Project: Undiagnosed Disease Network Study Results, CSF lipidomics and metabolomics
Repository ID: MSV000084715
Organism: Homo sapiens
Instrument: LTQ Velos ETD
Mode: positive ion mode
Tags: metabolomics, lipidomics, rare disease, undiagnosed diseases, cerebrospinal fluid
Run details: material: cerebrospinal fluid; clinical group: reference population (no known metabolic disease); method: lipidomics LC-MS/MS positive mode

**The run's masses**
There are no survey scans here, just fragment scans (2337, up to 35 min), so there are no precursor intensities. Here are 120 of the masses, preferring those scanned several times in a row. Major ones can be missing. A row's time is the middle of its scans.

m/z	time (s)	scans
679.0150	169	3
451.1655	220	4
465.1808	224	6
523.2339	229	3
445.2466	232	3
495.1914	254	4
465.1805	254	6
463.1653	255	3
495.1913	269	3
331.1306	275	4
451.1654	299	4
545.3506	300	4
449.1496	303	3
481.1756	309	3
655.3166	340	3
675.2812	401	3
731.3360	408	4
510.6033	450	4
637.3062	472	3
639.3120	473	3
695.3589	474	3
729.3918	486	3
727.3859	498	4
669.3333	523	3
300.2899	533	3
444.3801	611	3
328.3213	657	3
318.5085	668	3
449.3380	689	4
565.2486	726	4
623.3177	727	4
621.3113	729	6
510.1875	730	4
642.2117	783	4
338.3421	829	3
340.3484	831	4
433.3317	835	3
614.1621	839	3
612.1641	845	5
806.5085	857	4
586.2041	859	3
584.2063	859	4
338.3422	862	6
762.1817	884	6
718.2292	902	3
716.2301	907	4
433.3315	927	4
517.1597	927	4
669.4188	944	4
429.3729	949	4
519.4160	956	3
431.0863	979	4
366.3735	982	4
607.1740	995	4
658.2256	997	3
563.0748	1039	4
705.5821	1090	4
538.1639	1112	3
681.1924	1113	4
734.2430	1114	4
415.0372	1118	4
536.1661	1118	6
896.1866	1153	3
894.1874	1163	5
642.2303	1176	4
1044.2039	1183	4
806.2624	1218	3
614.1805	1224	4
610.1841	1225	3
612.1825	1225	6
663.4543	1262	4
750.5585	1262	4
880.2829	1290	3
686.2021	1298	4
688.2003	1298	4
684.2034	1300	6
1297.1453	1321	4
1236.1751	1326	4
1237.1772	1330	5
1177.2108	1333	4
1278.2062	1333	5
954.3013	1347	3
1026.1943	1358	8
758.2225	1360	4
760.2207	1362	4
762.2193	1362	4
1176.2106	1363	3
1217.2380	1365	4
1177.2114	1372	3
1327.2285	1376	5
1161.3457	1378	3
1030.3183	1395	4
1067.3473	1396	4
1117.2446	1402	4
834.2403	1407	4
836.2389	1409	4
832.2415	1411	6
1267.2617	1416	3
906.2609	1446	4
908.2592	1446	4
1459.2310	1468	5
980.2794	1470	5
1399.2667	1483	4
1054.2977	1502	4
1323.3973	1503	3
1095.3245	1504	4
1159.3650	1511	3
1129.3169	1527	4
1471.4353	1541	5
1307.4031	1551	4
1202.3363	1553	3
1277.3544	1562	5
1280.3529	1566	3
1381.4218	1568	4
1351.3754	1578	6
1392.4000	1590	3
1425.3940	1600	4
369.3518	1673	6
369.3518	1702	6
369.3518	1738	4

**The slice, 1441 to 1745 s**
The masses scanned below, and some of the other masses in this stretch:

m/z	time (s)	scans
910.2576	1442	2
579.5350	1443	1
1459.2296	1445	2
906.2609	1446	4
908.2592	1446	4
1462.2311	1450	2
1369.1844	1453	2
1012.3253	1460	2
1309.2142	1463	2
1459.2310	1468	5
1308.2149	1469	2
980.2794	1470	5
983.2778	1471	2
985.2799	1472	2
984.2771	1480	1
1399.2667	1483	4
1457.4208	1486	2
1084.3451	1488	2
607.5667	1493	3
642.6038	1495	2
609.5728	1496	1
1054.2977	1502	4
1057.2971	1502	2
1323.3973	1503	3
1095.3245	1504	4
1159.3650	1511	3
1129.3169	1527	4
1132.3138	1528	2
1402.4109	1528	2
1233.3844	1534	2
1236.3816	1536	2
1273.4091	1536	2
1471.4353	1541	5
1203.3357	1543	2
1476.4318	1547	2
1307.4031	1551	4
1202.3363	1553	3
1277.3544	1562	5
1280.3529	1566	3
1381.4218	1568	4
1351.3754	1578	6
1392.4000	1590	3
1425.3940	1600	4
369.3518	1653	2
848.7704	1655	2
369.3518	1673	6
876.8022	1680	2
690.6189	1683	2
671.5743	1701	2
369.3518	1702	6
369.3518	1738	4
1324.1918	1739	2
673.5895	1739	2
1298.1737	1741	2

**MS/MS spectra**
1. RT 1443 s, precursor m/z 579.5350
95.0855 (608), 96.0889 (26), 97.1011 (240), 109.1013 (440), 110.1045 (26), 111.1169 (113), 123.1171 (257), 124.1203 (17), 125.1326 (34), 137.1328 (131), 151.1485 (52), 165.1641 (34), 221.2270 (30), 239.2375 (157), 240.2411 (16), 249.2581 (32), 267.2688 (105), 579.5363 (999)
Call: Tentative composition C37H71O4+.
Peaks: m/z 95.0855 C7H11+ | m/z 97.1011 C7H13+ | m/z 109.1013 C8H13+ | m/z 111.1169 C8H15+ | m/z 123.1171 C9H15+ | m/z 125.1326 C9H17+ | m/z 137.1328 C10H17+ | m/z 151.1485 C11H19+ | m/z 165.1641 C12H21+ | m/z 221.2270 C16H29+ | m/z 239.2375 C16H31O+ | m/z 249.2581 C18H33+ | m/z 267.2688 C18H35O+ | m/z 579.5363 precursor

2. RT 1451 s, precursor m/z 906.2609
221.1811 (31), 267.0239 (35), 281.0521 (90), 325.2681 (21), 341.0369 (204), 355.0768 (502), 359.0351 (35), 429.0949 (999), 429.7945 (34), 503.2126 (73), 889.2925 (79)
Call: Reads as siloxane background ion. A better scan would help confirm this.

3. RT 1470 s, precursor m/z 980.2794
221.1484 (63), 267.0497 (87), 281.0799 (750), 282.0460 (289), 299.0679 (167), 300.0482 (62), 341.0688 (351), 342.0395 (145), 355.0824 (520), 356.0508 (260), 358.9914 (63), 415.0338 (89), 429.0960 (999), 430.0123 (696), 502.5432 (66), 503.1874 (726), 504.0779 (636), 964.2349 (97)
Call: Reads as siloxane background ion. A better scan would help confirm this.

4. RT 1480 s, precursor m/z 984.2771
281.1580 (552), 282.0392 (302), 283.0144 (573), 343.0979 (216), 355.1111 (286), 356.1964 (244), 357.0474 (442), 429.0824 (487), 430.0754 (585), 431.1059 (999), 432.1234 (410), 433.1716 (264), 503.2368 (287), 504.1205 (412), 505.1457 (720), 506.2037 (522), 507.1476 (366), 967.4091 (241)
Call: Reads as siloxane background ion. A better scan would help confirm this.

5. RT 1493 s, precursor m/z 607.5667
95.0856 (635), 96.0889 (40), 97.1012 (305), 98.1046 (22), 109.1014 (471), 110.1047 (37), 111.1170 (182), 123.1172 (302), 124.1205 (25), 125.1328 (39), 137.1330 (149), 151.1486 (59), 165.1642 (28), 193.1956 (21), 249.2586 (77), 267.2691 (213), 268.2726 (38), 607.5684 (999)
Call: The ion is C39H75O4+. Class: Glycerolipids.
Peaks: m/z 95.0856 C7H11+ | m/z 97.1012 C7H13+ | m/z 109.1014 C8H13+ | m/z 111.1170 C8H15+ | m/z 123.1172 C9H15+ | m/z 125.1328 C9H17+ | m/z 137.1330 C10H17+ | m/z 151.1486 C11H19+ | m/z 165.1642 C12H21+ | m/z 249.2586 C18H33+ | m/z 267.2691 C18H35O+ | m/z 607.5684 precursor

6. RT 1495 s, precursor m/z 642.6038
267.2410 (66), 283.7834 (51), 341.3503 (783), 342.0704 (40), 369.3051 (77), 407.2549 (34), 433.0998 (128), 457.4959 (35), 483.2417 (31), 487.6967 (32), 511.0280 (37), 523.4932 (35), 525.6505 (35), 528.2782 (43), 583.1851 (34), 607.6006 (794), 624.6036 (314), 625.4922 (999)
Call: Tentative composition C39H80NO5+.

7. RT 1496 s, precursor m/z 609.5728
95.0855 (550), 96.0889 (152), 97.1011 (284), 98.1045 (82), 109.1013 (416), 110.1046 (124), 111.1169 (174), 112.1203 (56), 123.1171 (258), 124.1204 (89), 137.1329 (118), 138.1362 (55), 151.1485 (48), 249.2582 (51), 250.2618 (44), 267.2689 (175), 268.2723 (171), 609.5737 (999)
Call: Tentative composition C39H75O4+. The selected precursor is its M+2 isotope peak.

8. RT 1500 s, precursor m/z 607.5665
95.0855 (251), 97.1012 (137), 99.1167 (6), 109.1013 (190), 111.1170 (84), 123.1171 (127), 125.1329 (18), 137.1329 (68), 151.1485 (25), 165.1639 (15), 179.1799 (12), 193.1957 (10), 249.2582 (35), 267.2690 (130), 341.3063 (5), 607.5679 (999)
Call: The ion is C39H75O4+. Class: Glycerolipids.
Peaks: m/z 95.0855 C7H11+ | m/z 97.1012 C7H13+ | m/z 109.1013 C8H13+ | m/z 111.1170 C8H15+ | m/z 123.1171 C9H15+ | m/z 125.1329 C9H17+ | m/z 137.1329 C10H17+ | m/z 151.1485 C11H19+ | m/z 165.1639 C12H21+ | m/z 179.1799 C13H23+ | m/z 193.1957 C14H25+ | m/z 249.2582 C18H33+ | m/z 267.2690 C18H35O+ | m/z 607.5679 precursor

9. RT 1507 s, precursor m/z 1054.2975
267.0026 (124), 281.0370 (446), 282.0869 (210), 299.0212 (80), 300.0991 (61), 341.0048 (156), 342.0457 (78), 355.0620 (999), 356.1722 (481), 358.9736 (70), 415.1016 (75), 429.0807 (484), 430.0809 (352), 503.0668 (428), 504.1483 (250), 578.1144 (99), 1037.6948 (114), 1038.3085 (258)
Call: Reads as siloxane background ion. A better scan would help confirm this.

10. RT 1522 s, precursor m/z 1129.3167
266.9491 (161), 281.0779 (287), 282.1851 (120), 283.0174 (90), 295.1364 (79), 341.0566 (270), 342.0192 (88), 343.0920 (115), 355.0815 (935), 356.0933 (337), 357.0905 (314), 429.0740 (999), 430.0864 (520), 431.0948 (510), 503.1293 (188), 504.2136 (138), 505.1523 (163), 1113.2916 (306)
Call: Reads as siloxane background ion. A better scan would help confirm this.

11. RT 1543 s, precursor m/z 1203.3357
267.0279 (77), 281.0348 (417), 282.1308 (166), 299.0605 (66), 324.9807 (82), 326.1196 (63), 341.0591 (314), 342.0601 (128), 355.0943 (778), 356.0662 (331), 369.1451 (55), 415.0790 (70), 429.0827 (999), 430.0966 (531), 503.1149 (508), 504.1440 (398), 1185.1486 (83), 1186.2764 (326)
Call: Reads as siloxane background ion. A better scan would help confirm this.

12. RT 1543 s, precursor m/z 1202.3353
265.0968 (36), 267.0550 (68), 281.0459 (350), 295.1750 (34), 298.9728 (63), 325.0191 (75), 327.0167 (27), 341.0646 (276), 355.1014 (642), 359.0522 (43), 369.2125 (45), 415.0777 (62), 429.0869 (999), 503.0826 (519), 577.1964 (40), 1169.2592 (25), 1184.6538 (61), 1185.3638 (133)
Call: Reads as siloxane background ion. A better scan would help confirm this.

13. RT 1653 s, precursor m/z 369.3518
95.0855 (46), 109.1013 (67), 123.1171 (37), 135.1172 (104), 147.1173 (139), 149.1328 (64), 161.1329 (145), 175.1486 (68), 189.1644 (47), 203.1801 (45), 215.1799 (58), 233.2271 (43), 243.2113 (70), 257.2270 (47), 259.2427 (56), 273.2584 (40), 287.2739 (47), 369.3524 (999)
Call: The ion is C27H45+. Class: Steroids and steroid derivatives.
Peaks: m/z 95.0855 C7H11+ | m/z 109.1013 C8H13+ | m/z 123.1171 C9H15+ | m/z 135.1172 C10H15+ | m/z 147.1173 C11H15+ | m/z 149.1328 C11H17+ | m/z 161.1329 C12H17+ | m/z 175.1486 C13H19+ | m/z 189.1644 C14H21+ | m/z 203.1801 C15H23+ | m/z 215.1799 C16H23+ | m/z 233.2271 C17H29+ | m/z 243.2113 C18H27+ | m/z 257.2270 C19H29+ | m/z 259.2427 C19H31+ | m/z 273.2584 C20H33+ (C7H12 lost) | m/z 287.2739 C21H35+ (C6H10 lost) | m/z 369.3524 precursor

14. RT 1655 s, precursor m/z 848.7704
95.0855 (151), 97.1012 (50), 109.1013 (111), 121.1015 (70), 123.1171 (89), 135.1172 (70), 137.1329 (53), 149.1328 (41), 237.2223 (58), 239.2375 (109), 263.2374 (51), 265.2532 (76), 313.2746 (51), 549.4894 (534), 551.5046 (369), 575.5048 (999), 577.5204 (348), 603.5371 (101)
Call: [M+NH4]+ of TG 50:2, C53H98O6 (rule-based lipid annotation). Only the total of carbons and double bonds is known.
Peaks: m/z 95.0855 C7H11+ | m/z 97.1012 C7H13+ | m/z 109.1013 C8H13+ | m/z 121.1015 C9H13+ | m/z 123.1171 C9H15+ | m/z 135.1172 C10H15+ | m/z 137.1329 C10H17+ | m/z 149.1328 C11H17+ | m/z 237.2223 C16H29O+ | m/z 239.2375 C16H31O+ | m/z 263.2374 C18H31O+ | m/z 265.2532 C18H33O+ | m/z 313.2746 C19H37O3+ | m/z 549.4894 C35H65O4+ | m/z 551.5046 C35H67O4+ | m/z 575.5048 C37H67O4+ | m/z 577.5204 C37H69O4+ | m/z 603.5371 C39H71O4+

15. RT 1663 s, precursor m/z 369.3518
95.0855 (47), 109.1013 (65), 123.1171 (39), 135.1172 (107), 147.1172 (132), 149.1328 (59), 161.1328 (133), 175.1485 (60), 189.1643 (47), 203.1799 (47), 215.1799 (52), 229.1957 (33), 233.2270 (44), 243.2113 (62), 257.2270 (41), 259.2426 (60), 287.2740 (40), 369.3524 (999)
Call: The ion is C27H45+. Class: Steroids and steroid derivatives.
Peaks: m/z 95.0855 C7H11+ | m/z 109.1013 C8H13+ | m/z 123.1171 C9H15+ | m/z 135.1172 C10H15+ | m/z 147.1172 C11H15+ | m/z 149.1328 C11H17+ | m/z 161.1328 C12H17+ | m/z 175.1485 C13H19+ | m/z 189.1643 C14H21+ | m/z 203.1799 C15H23+ | m/z 215.1799 C16H23+ | m/z 229.1957 C17H25+ | m/z 233.2270 C17H29+ | m/z 243.2113 C18H27+ | m/z 257.2270 C19H29+ | m/z 259.2426 C19H31+ | m/z 287.2740 C21H35+ (C6H10 lost) | m/z 369.3524 precursor

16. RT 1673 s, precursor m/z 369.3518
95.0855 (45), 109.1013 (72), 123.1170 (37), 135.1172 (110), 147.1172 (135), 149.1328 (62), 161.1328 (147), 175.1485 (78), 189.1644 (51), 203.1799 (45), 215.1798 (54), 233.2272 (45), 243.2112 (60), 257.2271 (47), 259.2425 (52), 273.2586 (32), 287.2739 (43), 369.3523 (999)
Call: The ion is C27H45+. Class: Steroids and steroid derivatives.
Peaks: m/z 95.0855 C7H11+ | m/z 109.1013 C8H13+ | m/z 123.1170 C9H15+ | m/z 135.1172 C10H15+ | m/z 147.1172 C11H15+ | m/z 149.1328 C11H17+ | m/z 161.1328 C12H17+ | m/z 175.1485 C13H19+ | m/z 189.1644 C14H21+ | m/z 203.1799 C15H23+ | m/z 215.1798 C16H23+ | m/z 233.2272 C17H29+ | m/z 243.2112 C18H27+ | m/z 257.2271 C19H29+ | m/z 259.2425 C19H31+ | m/z 273.2586 C20H33+ (C7H12 lost) | m/z 287.2739 C21H35+ (C6H10 lost) | m/z 369.3523 precursor

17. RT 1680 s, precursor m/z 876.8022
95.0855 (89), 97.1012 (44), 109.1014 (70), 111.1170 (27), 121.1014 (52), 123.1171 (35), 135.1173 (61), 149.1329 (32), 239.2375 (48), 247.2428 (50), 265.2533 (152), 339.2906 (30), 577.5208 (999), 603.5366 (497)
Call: [M+NH4]+ of TG 52:2, C55H102O6 (rule-based lipid annotation).
Peaks: m/z 95.0855 C7H11+ | m/z 97.1012 C7H13+ | m/z 109.1014 C8H13+ | m/z 121.1014 C9H13+ | m/z 135.1173 C10H15+ | m/z 239.2375 C16H31O+ | m/z 247.2428 C18H31+ | m/z 265.2533 C18H33O+ | m/z 577.5208 C37H69O4+ | m/z 603.5366 C39H71O4+

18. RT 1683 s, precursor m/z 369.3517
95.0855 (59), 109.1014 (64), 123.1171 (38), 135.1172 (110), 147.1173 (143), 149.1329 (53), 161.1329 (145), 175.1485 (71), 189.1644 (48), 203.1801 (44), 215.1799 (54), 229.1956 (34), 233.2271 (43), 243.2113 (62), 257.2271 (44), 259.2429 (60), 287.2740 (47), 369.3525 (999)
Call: The ion is C27H45+.
Peaks: m/z 95.0855 C7H11+ | m/z 109.1014 C8H13+ | m/z 123.1171 C9H15+ | m/z 135.1172 C10H15+ | m/z 147.1173 C11H15+ | m/z 149.1329 C11H17+ | m/z 161.1329 C12H17+ | m/z 175.1485 C13H19+ | m/z 189.1644 C14H21+ | m/z 203.1801 C15H23+ | m/z 215.1799 C16H23+ | m/z 229.1956 C17H25+ | m/z 233.2271 C17H29+ | m/z 243.2113 C18H27+ | m/z 257.2271 C19H29+ | m/z 259.2429 C19H31+ | m/z 287.2740 C21H35+ (C6H10 lost) | m/z 369.3525 precursor

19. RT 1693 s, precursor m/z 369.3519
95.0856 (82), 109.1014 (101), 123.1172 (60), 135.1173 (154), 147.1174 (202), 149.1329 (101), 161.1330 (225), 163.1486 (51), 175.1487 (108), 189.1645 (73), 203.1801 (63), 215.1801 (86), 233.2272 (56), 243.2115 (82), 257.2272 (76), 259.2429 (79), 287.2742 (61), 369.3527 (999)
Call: The ion is C27H45+. Class: Steroids and steroid derivatives.
Peaks: m/z 95.0856 C7H11+ | m/z 109.1014 C8H13+ | m/z 123.1172 C9H15+ | m/z 135.1173 C10H15+ | m/z 147.1174 C11H15+ | m/z 149.1329 C11H17+ | m/z 161.1330 C12H17+ | m/z 163.1486 C12H19+ | m/z 175.1487 C13H19+ | m/z 189.1645 C14H21+ | m/z 203.1801 C15H23+ | m/z 215.1801 C16H23+ | m/z 233.2272 C17H29+ | m/z 243.2115 C18H27+ | m/z 257.2272 C19H29+ | m/z 259.2429 C19H31+ | m/z 287.2742 C21H35+ (C6H10 lost) | m/z 369.3527 precursor

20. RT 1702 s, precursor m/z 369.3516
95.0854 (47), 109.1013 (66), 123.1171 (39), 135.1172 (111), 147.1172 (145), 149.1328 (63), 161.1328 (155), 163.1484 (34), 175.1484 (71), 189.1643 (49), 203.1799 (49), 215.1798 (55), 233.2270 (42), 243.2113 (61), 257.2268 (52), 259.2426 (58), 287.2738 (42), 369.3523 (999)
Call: The ion is C27H45+.
Peaks: m/z 95.0854 C7H11+ | m/z 109.1013 C8H13+ | m/z 123.1171 C9H15+ | m/z 135.1172 C10H15+ | m/z 147.1172 C11H15+ | m/z 149.1328 C11H17+ | m/z 161.1328 C12H17+ | m/z 163.1484 C12H19+ | m/z 175.1484 C13H19+ | m/z 189.1643 C14H21+ | m/z 203.1799 C15H23+ | m/z 215.1798 C16H23+ | m/z 233.2270 C17H29+ | m/z 243.2113 C18H27+ | m/z 257.2268 C19H29+ | m/z 259.2426 C19H31+ | m/z 287.2738 C21H35+ (C6H10 lost) | m/z 369.3523 precursor

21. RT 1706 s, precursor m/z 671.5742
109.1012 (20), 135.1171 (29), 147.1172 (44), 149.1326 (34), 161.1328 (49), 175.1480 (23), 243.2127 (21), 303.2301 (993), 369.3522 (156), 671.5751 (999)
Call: Level 3: C45H76O2 | [M+Na]+ | CE 18:2 or isomer. Compound class: cholesteryl ester.
Peaks: m/z 161.1328 C12H17+ | m/z 303.2301 C18H32NaO2+ | m/z 369.3522 C27H45+ | m/z 671.5751 precursor

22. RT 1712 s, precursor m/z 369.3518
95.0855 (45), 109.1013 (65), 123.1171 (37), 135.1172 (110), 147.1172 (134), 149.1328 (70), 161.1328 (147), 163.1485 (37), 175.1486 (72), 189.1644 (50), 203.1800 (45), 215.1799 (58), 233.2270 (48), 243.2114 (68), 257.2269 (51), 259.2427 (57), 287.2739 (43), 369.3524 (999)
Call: The ion is C27H45+. Class: Steroids and steroid derivatives.
Peaks: m/z 95.0855 C7H11+ | m/z 109.1013 C8H13+ | m/z 123.1171 C9H15+ | m/z 135.1172 C10H15+ | m/z 147.1172 C11H15+ | m/z 149.1328 C11H17+ | m/z 161.1328 C12H17+ | m/z 163.1485 C12H19+ | m/z 175.1486 C13H19+ | m/z 189.1644 C14H21+ | m/z 203.1800 C15H23+ | m/z 215.1799 C16H23+ | m/z 233.2270 C17H29+ | m/z 243.2114 C18H27+ | m/z 257.2269 C19H29+ | m/z 259.2427 C19H31+ | m/z 287.2739 C21H35+ (C6H10 lost) | m/z 369.3524 precursor

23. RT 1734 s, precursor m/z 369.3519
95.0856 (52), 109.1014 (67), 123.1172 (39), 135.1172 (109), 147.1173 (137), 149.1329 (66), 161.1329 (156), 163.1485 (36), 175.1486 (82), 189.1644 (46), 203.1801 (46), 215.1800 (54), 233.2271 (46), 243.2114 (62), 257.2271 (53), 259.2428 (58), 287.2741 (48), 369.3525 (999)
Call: The ion is C27H45+. Class: Steroids and steroid derivatives.
Peaks: m/z 95.0856 C7H11+ | m/z 109.1014 C8H13+ | m/z 123.1172 C9H15+ | m/z 135.1172 C10H15+ | m/z 147.1173 C11H15+ | m/z 149.1329 C11H17+ | m/z 161.1329 C12H17+ | m/z 163.1485 C12H19+ | m/z 175.1486 C13H19+ | m/z 189.1644 C14H21+ | m/z 203.1801 C15H23+ | m/z 215.1800 C16H23+ | m/z 233.2271 C17H29+ | m/z 243.2114 C18H27+ | m/z 257.2271 C19H29+ | m/z 259.2428 C19H31+ | m/z 287.2741 C21H35+ (C6H10 lost) | m/z 369.3525 precursor

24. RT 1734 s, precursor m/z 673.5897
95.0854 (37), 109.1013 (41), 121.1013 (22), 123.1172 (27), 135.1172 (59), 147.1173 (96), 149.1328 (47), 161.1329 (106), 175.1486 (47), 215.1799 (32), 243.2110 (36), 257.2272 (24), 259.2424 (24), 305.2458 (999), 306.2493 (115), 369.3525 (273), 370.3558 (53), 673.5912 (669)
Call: C45H78NaO2+; most likely C45H78O2 as [M+Na]+. No structure assigned. Class: Steroids and steroid derivatives.
Peaks: m/z 109.1013 C8H13+ | m/z 135.1172 C10H15+ | m/z 147.1173 C11H15+ | m/z 149.1328 C11H17+ | m/z 161.1329 C12H17+ | m/z 175.1486 C13H19+ | m/z 305.2458 C18H34NaO2+ | m/z 369.3525 C27H45+ | m/z 673.5912 precursor

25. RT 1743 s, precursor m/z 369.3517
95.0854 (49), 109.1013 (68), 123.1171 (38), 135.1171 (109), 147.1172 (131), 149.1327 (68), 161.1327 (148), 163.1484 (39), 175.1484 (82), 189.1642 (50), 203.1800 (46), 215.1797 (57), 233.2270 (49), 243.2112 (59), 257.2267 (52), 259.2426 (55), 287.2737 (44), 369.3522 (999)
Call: The ion is C27H45+. Class: Steroids and steroid derivatives.
Peaks: m/z 95.0854 C7H11+ | m/z 109.1013 C8H13+ | m/z 123.1171 C9H15+ | m/z 135.1171 C10H15+ | m/z 147.1172 C11H15+ | m/z 149.1327 C11H17+ | m/z 161.1327 C12H17+ | m/z 163.1484 C12H19+ | m/z 175.1484 C13H19+ | m/z 189.1642 C14H21+ | m/z 203.1800 C15H23+ | m/z 215.1797 C16H23+ | m/z 233.2270 C17H29+ | m/z 243.2112 C18H27+ | m/z 257.2267 C19H29+ | m/z 259.2426 C19H31+ | m/z 287.2737 C21H35+ (C6H10 lost) | m/z 369.3522 precursor

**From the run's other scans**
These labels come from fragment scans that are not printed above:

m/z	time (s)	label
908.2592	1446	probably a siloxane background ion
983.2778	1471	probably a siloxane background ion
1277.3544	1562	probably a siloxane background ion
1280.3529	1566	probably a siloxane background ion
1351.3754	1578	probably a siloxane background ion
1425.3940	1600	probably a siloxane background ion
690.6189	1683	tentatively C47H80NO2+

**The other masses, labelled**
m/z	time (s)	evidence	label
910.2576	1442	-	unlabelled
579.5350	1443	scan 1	tentatively C37H71O4+
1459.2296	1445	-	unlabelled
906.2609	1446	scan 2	probably a siloxane background ion
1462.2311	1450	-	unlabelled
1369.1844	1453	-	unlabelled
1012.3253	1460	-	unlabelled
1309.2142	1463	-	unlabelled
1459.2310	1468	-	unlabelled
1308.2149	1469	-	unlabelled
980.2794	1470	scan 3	probably a siloxane background ion
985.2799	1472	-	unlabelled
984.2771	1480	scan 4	probably a siloxane background ion
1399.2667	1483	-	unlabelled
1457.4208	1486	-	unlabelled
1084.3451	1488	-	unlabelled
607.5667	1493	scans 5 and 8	C39H75O4+
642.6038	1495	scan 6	tentatively C39H80NO5+
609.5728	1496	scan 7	perhaps an isotope peak of C39H75O4+
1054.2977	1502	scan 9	probably a siloxane background ion
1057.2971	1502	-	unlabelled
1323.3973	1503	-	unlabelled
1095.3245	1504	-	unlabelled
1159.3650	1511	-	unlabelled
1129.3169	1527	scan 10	probably a siloxane background ion
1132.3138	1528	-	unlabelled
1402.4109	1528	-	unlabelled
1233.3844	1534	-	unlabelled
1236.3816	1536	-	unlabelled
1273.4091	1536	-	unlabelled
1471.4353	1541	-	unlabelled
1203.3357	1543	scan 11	probably a siloxane background ion
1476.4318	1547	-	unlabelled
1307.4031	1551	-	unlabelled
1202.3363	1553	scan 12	probably a siloxane background ion
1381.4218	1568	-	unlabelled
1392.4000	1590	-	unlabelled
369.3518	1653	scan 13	C27H45+
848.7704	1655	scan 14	TG 50:2, C53H98O6 [M+NH4]+
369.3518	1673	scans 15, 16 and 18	C27H45+
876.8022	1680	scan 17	TG 52:2, C55H102O6 [M+NH4]+
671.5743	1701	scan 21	tentatively CE 18:2 or an isomer, C45H76O2 [M+Na]+
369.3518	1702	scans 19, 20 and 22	C27H45+
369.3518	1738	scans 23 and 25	C27H45+
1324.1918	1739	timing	probably [2M+Na]+ of the molecule that gives 673.5895 (C45H78O2)
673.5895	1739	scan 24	probably C45H78O2 [M+Na]+
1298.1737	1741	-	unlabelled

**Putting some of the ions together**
- At 1739 s, 2 masses probably come from one molecule, C45H78O2: 673.5895 [M+Na]+ and 1324.1918 [2M+Na]+.